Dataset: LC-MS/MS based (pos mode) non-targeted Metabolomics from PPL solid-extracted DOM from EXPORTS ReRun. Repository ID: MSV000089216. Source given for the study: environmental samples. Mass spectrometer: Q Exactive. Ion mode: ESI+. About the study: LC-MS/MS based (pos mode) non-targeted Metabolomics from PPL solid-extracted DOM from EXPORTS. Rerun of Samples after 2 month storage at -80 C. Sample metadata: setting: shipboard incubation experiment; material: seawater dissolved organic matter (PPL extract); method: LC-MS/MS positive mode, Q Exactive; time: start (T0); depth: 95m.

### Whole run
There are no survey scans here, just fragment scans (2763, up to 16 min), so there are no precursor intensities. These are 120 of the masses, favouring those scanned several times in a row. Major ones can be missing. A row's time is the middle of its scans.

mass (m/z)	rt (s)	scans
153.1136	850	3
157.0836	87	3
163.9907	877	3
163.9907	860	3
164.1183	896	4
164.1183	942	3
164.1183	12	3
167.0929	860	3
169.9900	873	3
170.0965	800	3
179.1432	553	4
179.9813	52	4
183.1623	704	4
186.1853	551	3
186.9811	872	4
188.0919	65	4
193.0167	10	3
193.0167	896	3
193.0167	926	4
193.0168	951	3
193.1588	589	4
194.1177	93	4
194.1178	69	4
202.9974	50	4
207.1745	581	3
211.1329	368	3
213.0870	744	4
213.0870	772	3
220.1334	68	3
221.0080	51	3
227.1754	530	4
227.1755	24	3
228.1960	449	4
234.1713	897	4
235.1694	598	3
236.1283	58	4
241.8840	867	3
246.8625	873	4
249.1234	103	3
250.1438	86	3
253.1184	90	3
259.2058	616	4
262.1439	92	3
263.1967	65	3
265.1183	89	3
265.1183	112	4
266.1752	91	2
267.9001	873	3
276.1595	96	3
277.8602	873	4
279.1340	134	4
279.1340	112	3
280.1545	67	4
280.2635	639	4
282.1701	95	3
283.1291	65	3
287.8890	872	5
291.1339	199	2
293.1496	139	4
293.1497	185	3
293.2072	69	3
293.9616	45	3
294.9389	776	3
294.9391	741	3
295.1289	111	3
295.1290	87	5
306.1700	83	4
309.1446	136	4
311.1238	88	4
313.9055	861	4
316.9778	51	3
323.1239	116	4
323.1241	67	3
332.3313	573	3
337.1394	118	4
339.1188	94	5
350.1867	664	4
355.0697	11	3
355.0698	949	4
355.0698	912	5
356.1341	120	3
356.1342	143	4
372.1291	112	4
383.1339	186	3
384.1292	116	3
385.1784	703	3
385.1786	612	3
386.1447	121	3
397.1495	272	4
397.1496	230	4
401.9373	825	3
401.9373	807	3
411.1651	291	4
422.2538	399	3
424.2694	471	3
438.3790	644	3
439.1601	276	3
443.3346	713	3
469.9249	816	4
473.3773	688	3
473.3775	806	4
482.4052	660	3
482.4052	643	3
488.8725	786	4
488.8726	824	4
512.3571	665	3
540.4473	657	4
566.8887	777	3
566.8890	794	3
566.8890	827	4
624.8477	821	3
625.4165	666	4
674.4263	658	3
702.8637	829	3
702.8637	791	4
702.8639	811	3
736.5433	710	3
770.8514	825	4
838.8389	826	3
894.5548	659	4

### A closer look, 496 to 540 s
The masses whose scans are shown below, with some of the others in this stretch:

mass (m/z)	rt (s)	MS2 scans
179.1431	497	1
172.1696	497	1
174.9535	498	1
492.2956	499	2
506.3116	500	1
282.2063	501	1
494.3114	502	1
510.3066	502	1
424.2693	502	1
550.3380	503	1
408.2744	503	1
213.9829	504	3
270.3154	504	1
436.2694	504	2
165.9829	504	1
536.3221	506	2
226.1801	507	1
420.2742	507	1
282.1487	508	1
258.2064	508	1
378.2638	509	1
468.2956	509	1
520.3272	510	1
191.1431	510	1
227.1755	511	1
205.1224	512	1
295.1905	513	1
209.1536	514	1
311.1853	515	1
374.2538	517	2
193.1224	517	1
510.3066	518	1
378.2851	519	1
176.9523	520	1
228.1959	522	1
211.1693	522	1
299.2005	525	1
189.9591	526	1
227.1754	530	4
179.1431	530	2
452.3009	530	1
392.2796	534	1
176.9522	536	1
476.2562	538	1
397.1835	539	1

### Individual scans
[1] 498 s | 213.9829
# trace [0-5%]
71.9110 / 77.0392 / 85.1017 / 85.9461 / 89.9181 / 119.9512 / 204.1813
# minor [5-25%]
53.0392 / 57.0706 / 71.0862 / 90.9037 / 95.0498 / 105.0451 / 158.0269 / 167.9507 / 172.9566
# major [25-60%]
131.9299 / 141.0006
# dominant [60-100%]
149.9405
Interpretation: Reads as inorganic or metal-containing ion. A better scan would help confirm this.

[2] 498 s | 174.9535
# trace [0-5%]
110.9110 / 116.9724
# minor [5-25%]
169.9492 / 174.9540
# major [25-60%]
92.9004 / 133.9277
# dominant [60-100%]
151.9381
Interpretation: Reads as inorganic or metal-containing ion.

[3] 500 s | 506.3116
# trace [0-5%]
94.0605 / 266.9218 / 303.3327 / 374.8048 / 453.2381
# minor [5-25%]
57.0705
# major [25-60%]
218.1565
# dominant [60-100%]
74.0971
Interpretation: By mass alone: 74.0971 C4H12N+, 57.0705 C4H9+. Tentative formulas, best first: C28H44NO7+ 0.41.

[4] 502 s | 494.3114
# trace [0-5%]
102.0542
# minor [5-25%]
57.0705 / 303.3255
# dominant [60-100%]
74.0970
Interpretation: Best ion formula, uncertain: C27H44NO7+. This ion alone may not settle the call.
Peak formulas, by exact mass:
- 74.0970 C4H12N+
- 57.0705 C4H9+

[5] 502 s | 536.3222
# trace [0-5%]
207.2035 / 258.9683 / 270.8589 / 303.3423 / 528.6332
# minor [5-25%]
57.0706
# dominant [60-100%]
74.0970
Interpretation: By mass alone: 74.0970 C4H12N+. Tentative formulas, best first: C29H46NO8+ 0.24.

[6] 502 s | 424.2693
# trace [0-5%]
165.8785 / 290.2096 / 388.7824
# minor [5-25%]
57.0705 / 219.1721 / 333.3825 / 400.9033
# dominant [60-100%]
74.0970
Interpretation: Best ion formula, uncertain: C23H38NO6+. A better scan would help confirm this.
Peak formulas, by exact mass:
- 74.0970 C4H12N+
- 57.0705 C4H9+

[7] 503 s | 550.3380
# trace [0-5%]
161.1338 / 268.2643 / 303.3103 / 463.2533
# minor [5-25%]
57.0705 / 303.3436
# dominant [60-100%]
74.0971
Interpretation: By mass alone: 74.0971 C4H12N+. Tentative formulas, best first: C30H48NO8+ 0.36.

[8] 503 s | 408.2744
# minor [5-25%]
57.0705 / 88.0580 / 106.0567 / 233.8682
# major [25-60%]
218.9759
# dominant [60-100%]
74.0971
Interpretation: Best ion formula, uncertain: C23H38NO5+. A better scan would help confirm this.
Peak formulas, by exact mass:
- 74.0971 C4H12N+
- 57.0705 C4H9+

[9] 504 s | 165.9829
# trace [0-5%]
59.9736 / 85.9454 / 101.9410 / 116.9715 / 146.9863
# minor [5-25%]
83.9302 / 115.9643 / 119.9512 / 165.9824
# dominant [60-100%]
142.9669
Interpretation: Reads as inorganic or metal-containing ion. A better scan would help confirm this.

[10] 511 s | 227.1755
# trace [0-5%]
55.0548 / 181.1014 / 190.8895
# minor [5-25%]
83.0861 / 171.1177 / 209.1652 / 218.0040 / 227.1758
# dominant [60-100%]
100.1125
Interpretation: The ion is C12H23N2O2+.
Peak formulas, by exact mass:
- 227.1758 precursor
- 209.1652 C12H21N2O+ loss of H2O
- 100.1125 C6H14N+ loss of C6H9NO2
- 83.0861 C6H11+ loss of C6H12N2O2
- 55.0548 C4H7+ loss of C8H16N2O2

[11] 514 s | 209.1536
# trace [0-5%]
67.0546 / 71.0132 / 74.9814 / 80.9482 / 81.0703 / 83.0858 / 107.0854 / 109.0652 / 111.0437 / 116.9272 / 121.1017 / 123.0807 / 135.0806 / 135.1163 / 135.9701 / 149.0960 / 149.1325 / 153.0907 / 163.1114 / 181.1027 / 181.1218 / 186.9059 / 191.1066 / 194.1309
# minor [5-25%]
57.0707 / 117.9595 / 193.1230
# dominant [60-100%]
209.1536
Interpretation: The ion is C13H21O2+.
Peak formulas, by exact mass:
- 209.1536 precursor
- 194.1309 C12H18O2+•
- 193.1230 C12H17O2+ loss of CH4
- 181.1218 C11H17O2+ loss of C2H4
- 163.1114 C11H15O+ loss of C2H6O
- 153.0907 C9H13O2+ loss of C4H8
- 149.1325 C11H17+ loss of C2H4O2
- 149.0960 C10H13O+ loss of C3H8O
- 135.1163 C10H15+ loss of C3H6O2
- 135.0806 C9H11O+ loss of C4H10O
- 123.0807 C8H11O+ loss of C5H10O
- 121.1017 C9H13+ loss of C4H8O2
- 111.0437 C6H7O2+ loss of C7H14
- 109.0652 C7H9O+ loss of C6H12O
- 107.0854 C8H11+ loss of C5H10O2
- 83.0858 C6H11+ loss of C7H10O2
- 81.0703 C6H9+ loss of C7H12O2
- 71.0132 C3H3O2+ loss of C10H18
- 67.0546 C5H7+ loss of C8H14O2
- 57.0707 C4H9+ loss of C9H12O2

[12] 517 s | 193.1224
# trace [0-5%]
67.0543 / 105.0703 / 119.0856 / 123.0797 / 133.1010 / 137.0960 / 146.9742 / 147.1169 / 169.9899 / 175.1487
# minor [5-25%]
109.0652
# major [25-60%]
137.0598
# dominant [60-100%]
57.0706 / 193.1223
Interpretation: Likely formula C12H16O2 ([M+H]+, ion C12H17O2+).
Ranked candidates for C12H16O2 [M+H]+:
- 3-tert-butyl-4-methoxybenzaldehyde, COc1ccc(C=O)cc1C(C)(C)C, p=0.10
- 5-tert-butyl-2-methoxybenzaldehyde, COc1ccc(C(C)(C)C)cc1C=O, p=0.05
- other, p=0.85
Peak formulas, by exact mass:
- 193.1223 precursor
- 147.1169 C11H15+ loss of CH2O2
- 137.0960 C9H13O+ loss of C3H4O
- 137.0598 C8H9O2+ loss of C4H8
- 133.1010 C10H13+ loss of C2H4O2
- 119.0856 C9H11+ loss of C3H6O2
- 109.0652 C7H9O+ loss of C5H8O
- 57.0706 C4H9+ loss of C8H8O2

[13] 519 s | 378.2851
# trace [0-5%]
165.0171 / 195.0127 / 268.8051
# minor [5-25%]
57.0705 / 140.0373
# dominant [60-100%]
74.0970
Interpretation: Best ion formula, uncertain: C19H40NO6+.
Peak formulas, by exact mass:
- 74.0970 C4H12N+
- 57.0705 C4H9+

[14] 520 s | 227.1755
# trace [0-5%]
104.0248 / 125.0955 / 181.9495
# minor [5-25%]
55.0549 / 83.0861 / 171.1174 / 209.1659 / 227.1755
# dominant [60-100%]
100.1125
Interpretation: The ion is C12H23N2O2+.
Peak formulas, by exact mass:
- 227.1755 precursor
- 209.1659 C12H21N2O+ loss of H2O
- 100.1125 C6H14N+ loss of C6H9NO2
- 83.0861 C6H11+ loss of C6H12N2O2
- 55.0549 C4H7+ loss of C8H16N2O2

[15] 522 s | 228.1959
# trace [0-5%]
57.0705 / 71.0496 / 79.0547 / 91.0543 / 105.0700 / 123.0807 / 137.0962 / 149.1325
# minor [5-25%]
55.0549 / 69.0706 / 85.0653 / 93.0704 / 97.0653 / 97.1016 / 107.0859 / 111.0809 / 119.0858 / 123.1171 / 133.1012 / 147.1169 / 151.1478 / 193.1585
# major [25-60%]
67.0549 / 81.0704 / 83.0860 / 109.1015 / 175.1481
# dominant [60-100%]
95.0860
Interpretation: The ion is C13H26NO2+. Class: Fatty Acyls.
Peak formulas, by exact mass:
- 193.1585 C13H21O+ loss of H2O + NH3
- 175.1481 C13H19+ loss of 2 H2O + NH3
- 151.1478 C11H19+ loss of C2H7NO2
- 147.1169 C11H15+
- 133.1012 C10H13+
- 123.1171 C9H15+ loss of C4H11NO2
- 119.0858 C9H11+
- 111.0809 C7H11O+ loss of C6H15NO
- 109.1015 C8H13+ loss of C5H13NO2
- 107.0859 C8H11+
- 97.1016 C7H13+ loss of C6H13NO2
- 97.0653 C6H9O+ loss of C7H17NO
- 95.0860 C7H11+ loss of C6H15NO2
- 93.0704 C7H9+
- 91.0543 C7H7+
- 85.0653 C5H9O+ loss of C8H17NO
- 83.0860 C6H11+ loss of C7H15NO2
- 81.0704 C6H9+ loss of C7H17NO2
- 71.0496 C4H7O+ loss of C9H19NO
- 69.0706 C5H9+ loss of C8H17NO2
- 67.0549 C5H7+ loss of C8H19NO2
- 55.0549 C4H7+ loss of C9H19NO2

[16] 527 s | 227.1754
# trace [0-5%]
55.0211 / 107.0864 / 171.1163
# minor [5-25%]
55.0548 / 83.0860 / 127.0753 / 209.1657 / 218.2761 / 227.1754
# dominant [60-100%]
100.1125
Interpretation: The ion is C12H23N2O2+.
Peak formulas, by exact mass:
- 227.1754 precursor
- 209.1657 C12H21N2O+ loss of H2O
- 127.0753 C7H11O2+ loss of C5H12N2
- 100.1125 C6H14N+ loss of C6H9NO2
- 83.0860 C6H11+ loss of C6H12N2O2
- 55.0548 C4H7+ loss of C8H16N2O2

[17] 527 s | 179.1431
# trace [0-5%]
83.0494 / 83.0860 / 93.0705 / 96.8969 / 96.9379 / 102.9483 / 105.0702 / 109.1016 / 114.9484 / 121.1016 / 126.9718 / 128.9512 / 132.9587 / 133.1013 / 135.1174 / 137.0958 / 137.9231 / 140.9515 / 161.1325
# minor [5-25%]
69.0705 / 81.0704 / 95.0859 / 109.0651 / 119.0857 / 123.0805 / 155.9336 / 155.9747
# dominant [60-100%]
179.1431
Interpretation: The ion is C12H19O+.
Peak formulas, by exact mass:
- 179.1431 precursor
- 161.1325 C12H17+ loss of H2O
- 137.0958 C9H13O+ loss of C3H6
- 135.1174 C10H15+ loss of C2H4O
- 133.1013 C10H13+ loss of C2H6O
- 123.0805 C8H11O+ loss of C4H8
- 121.1016 C9H13+ loss of C3H6O
- 119.0857 C9H11+ loss of C3H8O
- 109.1016 C8H13+ loss of C4H6O
- 109.0651 C7H9O+ loss of C5H10
- 105.0702 C8H9+ loss of C4H10O
- 95.0859 C7H11+ loss of C5H8O
- 93.0705 C7H9+ loss of C5H10O
- 83.0860 C6H11+ loss of C6H8O
- 83.0494 C5H7O+ loss of C7H12
- 81.0704 C6H9+ loss of C6H10O
- 69.0705 C5H9+ loss of C7H10O

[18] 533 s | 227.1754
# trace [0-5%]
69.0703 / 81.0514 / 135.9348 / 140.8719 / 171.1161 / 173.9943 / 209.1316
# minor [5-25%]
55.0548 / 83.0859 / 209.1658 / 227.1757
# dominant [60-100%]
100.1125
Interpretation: The ion is C12H23N2O2+.
Peak formulas, by exact mass:
- 227.1757 precursor
- 209.1658 C12H21N2O+ loss of H2O
- 100.1125 C6H14N+ loss of C6H9NO2
- 83.0859 C6H11+ loss of C6H12N2O2
- 69.0703 C5H9+ loss of C7H14N2O2
- 55.0548 C4H7+ loss of C8H16N2O2

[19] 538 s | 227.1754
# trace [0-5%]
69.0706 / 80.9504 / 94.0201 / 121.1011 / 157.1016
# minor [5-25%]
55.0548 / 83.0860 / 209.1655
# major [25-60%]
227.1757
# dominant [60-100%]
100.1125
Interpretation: The ion is C12H23N2O2+.
Peak formulas, by exact mass:
- 227.1757 precursor
- 209.1655 C12H21N2O+ loss of H2O
- 121.1011 C9H13+ loss of C3H10N2O2
- 100.1125 C6H14N+ loss of C6H9NO2
- 83.0860 C6H11+ loss of C6H12N2O2
- 55.0548 C4H7+ loss of C8H16N2O2

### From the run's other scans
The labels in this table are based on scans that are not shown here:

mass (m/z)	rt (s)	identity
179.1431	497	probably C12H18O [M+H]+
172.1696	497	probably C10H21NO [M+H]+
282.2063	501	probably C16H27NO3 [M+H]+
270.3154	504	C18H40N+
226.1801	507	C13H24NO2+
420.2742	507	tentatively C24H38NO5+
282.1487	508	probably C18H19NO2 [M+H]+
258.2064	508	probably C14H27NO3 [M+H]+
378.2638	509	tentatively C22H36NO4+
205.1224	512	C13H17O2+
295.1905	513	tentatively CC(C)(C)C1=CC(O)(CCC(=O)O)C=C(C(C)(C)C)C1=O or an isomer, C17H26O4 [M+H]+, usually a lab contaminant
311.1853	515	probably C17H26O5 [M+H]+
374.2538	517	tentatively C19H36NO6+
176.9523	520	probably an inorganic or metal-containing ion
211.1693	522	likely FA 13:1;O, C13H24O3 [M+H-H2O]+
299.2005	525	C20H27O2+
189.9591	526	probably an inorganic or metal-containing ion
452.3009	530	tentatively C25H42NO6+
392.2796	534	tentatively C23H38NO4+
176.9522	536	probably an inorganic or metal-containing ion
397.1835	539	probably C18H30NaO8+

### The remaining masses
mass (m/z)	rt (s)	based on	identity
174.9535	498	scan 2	probably an inorganic or metal-containing ion
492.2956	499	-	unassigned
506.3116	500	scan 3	unassigned
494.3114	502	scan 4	tentatively C27H44NO7+
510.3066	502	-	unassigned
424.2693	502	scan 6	tentatively C23H38NO6+
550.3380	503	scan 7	unassigned
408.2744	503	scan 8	tentatively C23H38NO5+
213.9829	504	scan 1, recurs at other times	probably an inorganic or metal-containing ion (perhaps background, or a peak's tail)
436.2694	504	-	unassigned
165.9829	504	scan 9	probably an inorganic or metal-containing ion
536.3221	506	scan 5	unassigned
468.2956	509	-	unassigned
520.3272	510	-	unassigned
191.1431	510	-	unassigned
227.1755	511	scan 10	C12H23N2O2+
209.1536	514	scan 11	C13H21O2+
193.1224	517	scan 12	probably C12H16O2 [M+H]+
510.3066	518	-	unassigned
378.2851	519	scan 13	tentatively C19H40NO6+
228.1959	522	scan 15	C13H26NO2+
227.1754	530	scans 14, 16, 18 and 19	C12H23N2O2+
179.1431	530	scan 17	C12H19O+
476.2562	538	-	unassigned